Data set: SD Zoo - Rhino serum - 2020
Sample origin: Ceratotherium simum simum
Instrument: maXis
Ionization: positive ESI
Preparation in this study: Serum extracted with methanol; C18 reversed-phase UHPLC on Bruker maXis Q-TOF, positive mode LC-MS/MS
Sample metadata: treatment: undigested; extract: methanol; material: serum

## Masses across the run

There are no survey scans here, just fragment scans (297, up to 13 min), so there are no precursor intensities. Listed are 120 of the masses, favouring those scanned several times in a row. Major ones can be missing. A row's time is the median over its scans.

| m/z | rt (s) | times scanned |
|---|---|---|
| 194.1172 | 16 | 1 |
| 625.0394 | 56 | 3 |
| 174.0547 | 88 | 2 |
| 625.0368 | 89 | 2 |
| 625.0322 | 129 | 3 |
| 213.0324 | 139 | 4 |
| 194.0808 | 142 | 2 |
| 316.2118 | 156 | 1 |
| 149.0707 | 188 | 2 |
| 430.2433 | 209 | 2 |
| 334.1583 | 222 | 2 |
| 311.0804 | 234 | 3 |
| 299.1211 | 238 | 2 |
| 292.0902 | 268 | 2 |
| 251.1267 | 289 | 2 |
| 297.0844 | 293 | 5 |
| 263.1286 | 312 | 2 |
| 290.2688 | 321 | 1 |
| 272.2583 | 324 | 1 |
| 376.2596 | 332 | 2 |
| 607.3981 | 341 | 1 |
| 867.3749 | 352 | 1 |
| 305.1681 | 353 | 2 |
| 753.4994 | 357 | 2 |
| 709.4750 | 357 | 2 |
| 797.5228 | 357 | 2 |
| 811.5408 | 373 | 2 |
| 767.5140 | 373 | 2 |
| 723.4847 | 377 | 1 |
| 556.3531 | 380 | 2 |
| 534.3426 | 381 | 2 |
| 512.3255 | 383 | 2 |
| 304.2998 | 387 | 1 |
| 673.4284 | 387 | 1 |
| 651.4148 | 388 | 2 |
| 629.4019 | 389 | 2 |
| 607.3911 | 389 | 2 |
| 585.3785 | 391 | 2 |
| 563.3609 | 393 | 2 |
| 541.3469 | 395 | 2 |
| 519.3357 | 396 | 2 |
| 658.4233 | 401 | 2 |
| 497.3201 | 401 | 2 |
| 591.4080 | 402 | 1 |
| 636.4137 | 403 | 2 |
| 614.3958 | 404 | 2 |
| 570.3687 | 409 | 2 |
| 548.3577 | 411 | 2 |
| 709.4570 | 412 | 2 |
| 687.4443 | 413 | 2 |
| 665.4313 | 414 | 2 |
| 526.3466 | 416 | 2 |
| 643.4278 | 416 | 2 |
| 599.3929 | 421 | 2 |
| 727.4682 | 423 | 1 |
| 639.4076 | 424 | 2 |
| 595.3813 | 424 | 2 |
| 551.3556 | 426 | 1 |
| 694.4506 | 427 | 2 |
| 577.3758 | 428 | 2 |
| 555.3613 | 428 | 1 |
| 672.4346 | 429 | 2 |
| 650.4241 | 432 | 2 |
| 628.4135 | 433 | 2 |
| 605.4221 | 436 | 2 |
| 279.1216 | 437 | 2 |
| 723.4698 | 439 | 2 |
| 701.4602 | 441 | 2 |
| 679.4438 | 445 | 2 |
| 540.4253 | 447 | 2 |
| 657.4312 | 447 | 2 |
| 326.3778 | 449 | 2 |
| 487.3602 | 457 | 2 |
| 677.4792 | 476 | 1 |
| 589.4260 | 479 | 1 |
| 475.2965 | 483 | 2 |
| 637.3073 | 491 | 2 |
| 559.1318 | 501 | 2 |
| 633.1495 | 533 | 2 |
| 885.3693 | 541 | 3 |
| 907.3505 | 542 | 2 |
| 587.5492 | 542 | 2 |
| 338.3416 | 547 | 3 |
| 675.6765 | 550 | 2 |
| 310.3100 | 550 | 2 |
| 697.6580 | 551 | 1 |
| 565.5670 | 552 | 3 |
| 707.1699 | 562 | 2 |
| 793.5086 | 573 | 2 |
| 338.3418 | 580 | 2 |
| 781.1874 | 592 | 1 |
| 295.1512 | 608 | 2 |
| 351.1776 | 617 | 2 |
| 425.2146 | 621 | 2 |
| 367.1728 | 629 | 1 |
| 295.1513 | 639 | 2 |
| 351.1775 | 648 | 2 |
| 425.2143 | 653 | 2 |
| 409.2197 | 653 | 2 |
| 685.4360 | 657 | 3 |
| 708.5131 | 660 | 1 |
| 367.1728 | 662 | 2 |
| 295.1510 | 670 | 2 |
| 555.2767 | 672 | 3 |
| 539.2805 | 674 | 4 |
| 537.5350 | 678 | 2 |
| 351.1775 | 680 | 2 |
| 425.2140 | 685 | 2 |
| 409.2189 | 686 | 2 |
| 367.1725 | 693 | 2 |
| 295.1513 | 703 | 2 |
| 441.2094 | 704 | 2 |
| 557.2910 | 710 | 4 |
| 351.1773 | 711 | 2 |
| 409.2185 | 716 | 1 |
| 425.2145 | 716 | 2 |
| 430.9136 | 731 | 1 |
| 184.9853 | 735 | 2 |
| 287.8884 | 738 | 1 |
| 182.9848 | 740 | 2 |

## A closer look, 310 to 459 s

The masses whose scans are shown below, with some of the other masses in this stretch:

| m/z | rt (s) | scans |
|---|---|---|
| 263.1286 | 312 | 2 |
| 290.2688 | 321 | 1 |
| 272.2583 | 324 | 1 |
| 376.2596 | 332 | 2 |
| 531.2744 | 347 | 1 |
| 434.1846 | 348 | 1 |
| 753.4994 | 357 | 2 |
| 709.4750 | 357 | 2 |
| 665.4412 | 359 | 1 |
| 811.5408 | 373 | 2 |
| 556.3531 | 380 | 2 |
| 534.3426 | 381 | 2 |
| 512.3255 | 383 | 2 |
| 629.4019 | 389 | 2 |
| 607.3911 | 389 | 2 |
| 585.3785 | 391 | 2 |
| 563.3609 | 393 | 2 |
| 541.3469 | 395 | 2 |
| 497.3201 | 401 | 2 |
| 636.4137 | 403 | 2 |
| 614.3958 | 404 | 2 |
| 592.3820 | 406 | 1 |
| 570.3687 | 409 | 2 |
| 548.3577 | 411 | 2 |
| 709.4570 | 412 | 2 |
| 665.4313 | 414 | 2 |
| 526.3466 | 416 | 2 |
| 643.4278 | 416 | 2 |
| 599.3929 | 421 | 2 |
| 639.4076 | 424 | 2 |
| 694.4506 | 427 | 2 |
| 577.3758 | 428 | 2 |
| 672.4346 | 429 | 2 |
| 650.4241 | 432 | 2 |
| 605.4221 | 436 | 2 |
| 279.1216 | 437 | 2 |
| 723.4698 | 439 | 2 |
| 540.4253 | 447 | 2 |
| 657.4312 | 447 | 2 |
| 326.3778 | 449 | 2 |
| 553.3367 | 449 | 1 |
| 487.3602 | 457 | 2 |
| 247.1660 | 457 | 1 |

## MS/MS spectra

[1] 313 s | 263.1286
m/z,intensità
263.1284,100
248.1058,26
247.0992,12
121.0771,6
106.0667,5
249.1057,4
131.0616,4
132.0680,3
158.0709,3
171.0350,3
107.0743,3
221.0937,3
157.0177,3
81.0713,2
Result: Low-mass fragments fit 158.0709 C9H8N3+. Tentative formulas, best first: C16H15N4+ 0.44. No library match.

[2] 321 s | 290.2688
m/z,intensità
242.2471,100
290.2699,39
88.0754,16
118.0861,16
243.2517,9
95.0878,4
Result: C16H36NO3+; most likely C16H35NO3 as [M+H]+. No structure assigned.
Assigned peaks: 88.0754 = C4H10NO+ | 118.0861 = C5H12NO2+ | 242.2471 = C15H32NO+ (loss of CH4O2) | 290.2699 = precursor
Chance of each structure for C16H35NO3 [M+H]+: N,N-bis(2-hydroxyethyl)dodecan-1-amine oxide, CCCCCCCCCCCC[N+]([O-])(CCO)CCO (0.46) | something else (0.54)

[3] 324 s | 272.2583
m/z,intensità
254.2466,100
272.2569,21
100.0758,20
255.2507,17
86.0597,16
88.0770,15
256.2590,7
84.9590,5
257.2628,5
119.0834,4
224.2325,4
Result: C16H34NO2+; most likely C16H33NO2 as [M+H]+. No structure assigned. A better scan would help confirm this.
Assigned peaks: 86.0597 = C4H8NO+ | 100.0758 = C5H10NO+ | 254.2466 = C16H32NO+ (loss of H2O) | 272.2569 = precursor
Chance of each structure for C16H33NO2 [M+H]+: 2-(Dodecyldimethylammonio)acetate, CCCCCCCCCCCC[N+](C)(C)CC(=O)[O-] (0.40) | 4-dodecyl-4-oxidomorpholin-4-ium, CCCCCCCCCCCC[N+]1([O-])CCOCC1 (0.05) | something else (0.55)

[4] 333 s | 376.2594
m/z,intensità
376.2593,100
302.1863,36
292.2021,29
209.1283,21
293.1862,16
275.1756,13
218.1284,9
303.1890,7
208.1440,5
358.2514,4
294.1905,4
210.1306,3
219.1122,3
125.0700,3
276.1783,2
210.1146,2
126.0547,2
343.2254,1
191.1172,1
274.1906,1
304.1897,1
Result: [M+H]+ of C21H33N3O3, probably CC(C)(C)C(=O)Nc1cc(NC(=O)C(C)(C)C)cc(NC(=O)C(C)(C)C)c1.
Assigned peaks: 125.0700 = C6H9N2O+ | 126.0547 = C6H8NO2+ | 208.1440 = C11H18N3O+ | 209.1283 = C11H17N2O2+ | 218.1284 = C12H16N3O+ | 219.1122 = C12H15N2O2+ | 275.1756 = C16H23N2O2+ (piece *c1cc(NC(=O)C(C)(C)C)cc(NC(=O)C(C)(C)C)c1) | 292.2021 = C16H26N3O2+ (piece *Nc1cc(NC(=O)C(C)(C)C)cc(NC(=O)C(C)(C)C)c1) | 293.1862 = C16H25N2O3+ (loss of C5H9N) | 302.1863 = C17H24N3O2+ (loss of C4H10O) | 358.2514 = C21H32N3O2+ (loss of H2O) | 376.2593 = precursor
Chance of each structure for C21H33N3O3 [M+H]+: CC(C)(C)C(=O)Nc1cc(NC(=O)C(C)(C)C)cc(NC(=O)C(C)(C)C)c1 (0.71) | something else (0.29)

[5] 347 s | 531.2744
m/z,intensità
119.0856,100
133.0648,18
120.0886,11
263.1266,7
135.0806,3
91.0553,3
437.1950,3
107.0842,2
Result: Low-mass fragments fit 119.0856 C9H11+. Tentative formulas, best first: C25H43N2O8S+ 0.10. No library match.

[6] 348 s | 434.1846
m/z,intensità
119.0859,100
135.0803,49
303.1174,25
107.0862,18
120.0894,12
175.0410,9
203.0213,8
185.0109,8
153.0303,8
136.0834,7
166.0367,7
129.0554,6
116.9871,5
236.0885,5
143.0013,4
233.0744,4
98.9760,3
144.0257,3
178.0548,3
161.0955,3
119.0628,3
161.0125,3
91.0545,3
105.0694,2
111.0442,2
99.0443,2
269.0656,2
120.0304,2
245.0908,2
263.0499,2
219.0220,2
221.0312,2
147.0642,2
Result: Low-mass fragments fit 129.0554 C6H9O3+, 119.0859 C9H11+, 107.0862 C8H11+. No formula scored well. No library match.

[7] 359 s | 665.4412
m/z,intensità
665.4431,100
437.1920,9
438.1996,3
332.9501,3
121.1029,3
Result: Ion formula probably C39H58FN4O4+. A better scan would help confirm this.

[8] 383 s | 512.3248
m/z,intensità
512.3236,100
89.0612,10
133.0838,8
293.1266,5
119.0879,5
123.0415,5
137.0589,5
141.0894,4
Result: Ion formula probably C29H48NNaO3P+. A better scan would help confirm this.

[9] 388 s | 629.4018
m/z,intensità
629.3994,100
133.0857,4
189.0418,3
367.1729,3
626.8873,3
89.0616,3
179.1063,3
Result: Ion formula probably C35H58NaO8+. A better scan would help confirm this.
Assigned peaks: 179.1063 = C11H15O2+ | 367.1729 = C17H28NaO7+ | 629.3994 = precursor

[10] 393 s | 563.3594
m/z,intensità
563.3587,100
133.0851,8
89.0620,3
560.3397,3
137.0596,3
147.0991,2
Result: Ion formula probably C32H51O8+.
Assigned peaks: 137.0596 = C8H9O2+ | 563.3587 = precursor

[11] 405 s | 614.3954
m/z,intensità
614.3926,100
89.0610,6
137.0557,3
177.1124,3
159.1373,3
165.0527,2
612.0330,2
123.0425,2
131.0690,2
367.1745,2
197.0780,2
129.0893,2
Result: Ion formula probably C38H52N3O4+. A better scan would help confirm this.
Assigned peaks: 123.0425 = C5H5N3O+• | 137.0557 = C3H9N2O4+ | 159.1373 = C9H19O2+ | 165.0527 = C7H7N3O2+• | 614.3926 = precursor

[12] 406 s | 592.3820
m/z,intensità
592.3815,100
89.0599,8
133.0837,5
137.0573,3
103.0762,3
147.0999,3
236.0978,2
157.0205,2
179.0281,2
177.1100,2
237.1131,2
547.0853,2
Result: Low-mass fragments fit 103.0762 C5H11O2+, 89.0599 C4H9O2+. Often a marker: 89.0599 (polyethylene glycol unit); isomers are possible. No formula scored well. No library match.

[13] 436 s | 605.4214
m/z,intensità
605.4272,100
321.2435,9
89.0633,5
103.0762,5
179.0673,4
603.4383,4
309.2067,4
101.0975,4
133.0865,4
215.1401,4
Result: [M+Na]+ of C30H62O10; a weak lead is Polidocanol, CCCCCCCCCCCCOCCOCCOCCOCCOCCOCCOCCOCCOCCO or something close to it.
Assigned peaks: 103.0762 = C5H11O2+ | 133.0865 = C6H13O3+ | 309.2067 = C18H29O4+ | 321.2435 = C20H33O3+ | 605.4272 = precursor

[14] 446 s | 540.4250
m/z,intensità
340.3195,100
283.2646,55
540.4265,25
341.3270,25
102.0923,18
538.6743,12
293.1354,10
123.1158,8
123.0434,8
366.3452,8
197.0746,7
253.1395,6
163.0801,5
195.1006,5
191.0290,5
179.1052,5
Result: C31H58NO6+; most likely C31H57NO6 as [M+H]+. No structure assigned.
Assigned peaks: 102.0923 = C5H12NO+ | 123.0434 = C7H7O2+ | 195.1006 = C11H15O3+ | 283.2646 = C18H35O2+ | 340.3195 = C21H42NO2+ | 540.4265 = precursor
Chance of each structure for C31H57NO6 [M+H]+: CCCCCCCCCCCCCCCC(=O)OCCN1C(C)(C)CC(OC(=O)CCC(=O)O)CC1(C)C (in silico) (0.23) | something else (0.77)

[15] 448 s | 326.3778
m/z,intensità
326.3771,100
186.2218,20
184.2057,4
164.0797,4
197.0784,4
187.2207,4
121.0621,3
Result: [M]+ of C22H48N; a weak lead is Didecyl-dimethylammonium, CCCCCCCCCC[N+](C)(C)CCCCCCCCCC or something close to it. A better scan would help confirm this.
Assigned peaks: 184.2057 = C12H26N+ | 186.2218 = C12H28N+ | 326.3771 = precursor

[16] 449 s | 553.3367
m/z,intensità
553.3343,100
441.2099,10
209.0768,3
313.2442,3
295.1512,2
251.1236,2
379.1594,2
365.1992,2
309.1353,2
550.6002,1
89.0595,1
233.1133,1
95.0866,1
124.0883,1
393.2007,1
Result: Low-mass fragments fit 95.0866 C7H11+, 89.0595 C4H9O2+. No formula scored well. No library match.

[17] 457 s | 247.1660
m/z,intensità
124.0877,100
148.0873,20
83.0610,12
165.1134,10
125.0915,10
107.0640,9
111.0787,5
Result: Ion formula probably C12H19N6+.
Assigned peaks: 83.0610 = C4H7N2+ | 124.0877 = C6H10N3+ | 148.0873 = C8H10N3+ (loss of C4H9N3) | 165.1134 = C8H13N4+ (loss of C4H6N2)

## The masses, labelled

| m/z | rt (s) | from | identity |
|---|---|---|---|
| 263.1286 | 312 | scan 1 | unlabelled |
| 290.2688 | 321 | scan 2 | probably C16H35NO3 [M+H]+ |
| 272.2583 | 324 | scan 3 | probably C16H33NO2 [M+H]+ |
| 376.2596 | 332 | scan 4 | likely CC(C)(C)C(=O)Nc1cc(NC(=O)C(C)(C)C)cc(NC(=O)C(C)(C)C)c1, C21H33N3O3 [M+H]+, usually a lab contaminant |
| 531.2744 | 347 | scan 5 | unlabelled |
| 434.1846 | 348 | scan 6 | unlabelled |
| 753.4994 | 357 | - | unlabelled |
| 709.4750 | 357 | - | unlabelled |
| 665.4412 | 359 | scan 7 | tentatively C39H58FN4O4+ |
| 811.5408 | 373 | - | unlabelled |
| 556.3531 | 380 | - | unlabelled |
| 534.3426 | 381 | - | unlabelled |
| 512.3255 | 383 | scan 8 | tentatively C29H48NNaO3P+ |
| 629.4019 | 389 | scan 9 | tentatively C35H58NaO8+, in a PEG-type series, so probably a contaminant |
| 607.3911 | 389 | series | likely an ethoxylated polymer, one of a series with steps of C2H4O |
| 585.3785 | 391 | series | likely an ethoxylated polymer, one of a series with steps of C2H4O |
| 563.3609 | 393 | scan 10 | tentatively C32H51O8+, in a PEG-type series, so probably a contaminant |
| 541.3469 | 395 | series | likely an ethoxylated polymer, one of a series with steps of C2H4O |
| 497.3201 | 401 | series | likely an ethoxylated polymer, one of a series with steps of C2H4O |
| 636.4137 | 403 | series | likely an ethoxylated polymer, one of a series with steps of C2H4O |
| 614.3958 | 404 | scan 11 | tentatively C38H52N3O4+ |
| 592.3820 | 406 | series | likely an ethoxylated polymer, one of a series with steps of C2H4O |
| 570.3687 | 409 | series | likely an ethoxylated polymer, one of a series with steps of C2H4O |
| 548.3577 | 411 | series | likely an ethoxylated polymer, one of a series with steps of C2H4O |
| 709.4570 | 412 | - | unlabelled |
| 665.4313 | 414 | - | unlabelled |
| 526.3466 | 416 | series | likely an ethoxylated polymer, one of a series with steps of C2H4O |
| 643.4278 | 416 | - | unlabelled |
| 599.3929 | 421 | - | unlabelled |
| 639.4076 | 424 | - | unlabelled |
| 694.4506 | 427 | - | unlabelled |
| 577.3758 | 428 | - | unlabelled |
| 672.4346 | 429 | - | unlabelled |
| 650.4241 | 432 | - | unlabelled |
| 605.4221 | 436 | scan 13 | tentatively Polidocanol or an isomer, C30H62O10 [M+Na]+, usually a lab contaminant |
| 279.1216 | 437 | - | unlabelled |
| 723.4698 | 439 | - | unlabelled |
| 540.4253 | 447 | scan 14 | probably C31H57NO6 [M+H]+ |
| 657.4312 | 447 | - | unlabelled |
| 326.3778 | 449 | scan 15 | tentatively Didecyl-dimethylammonium or an isomer, C22H48N [M]+, usually a lab contaminant |
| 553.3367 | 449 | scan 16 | unlabelled |
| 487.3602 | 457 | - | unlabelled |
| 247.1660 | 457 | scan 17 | tentatively C12H19N6+ |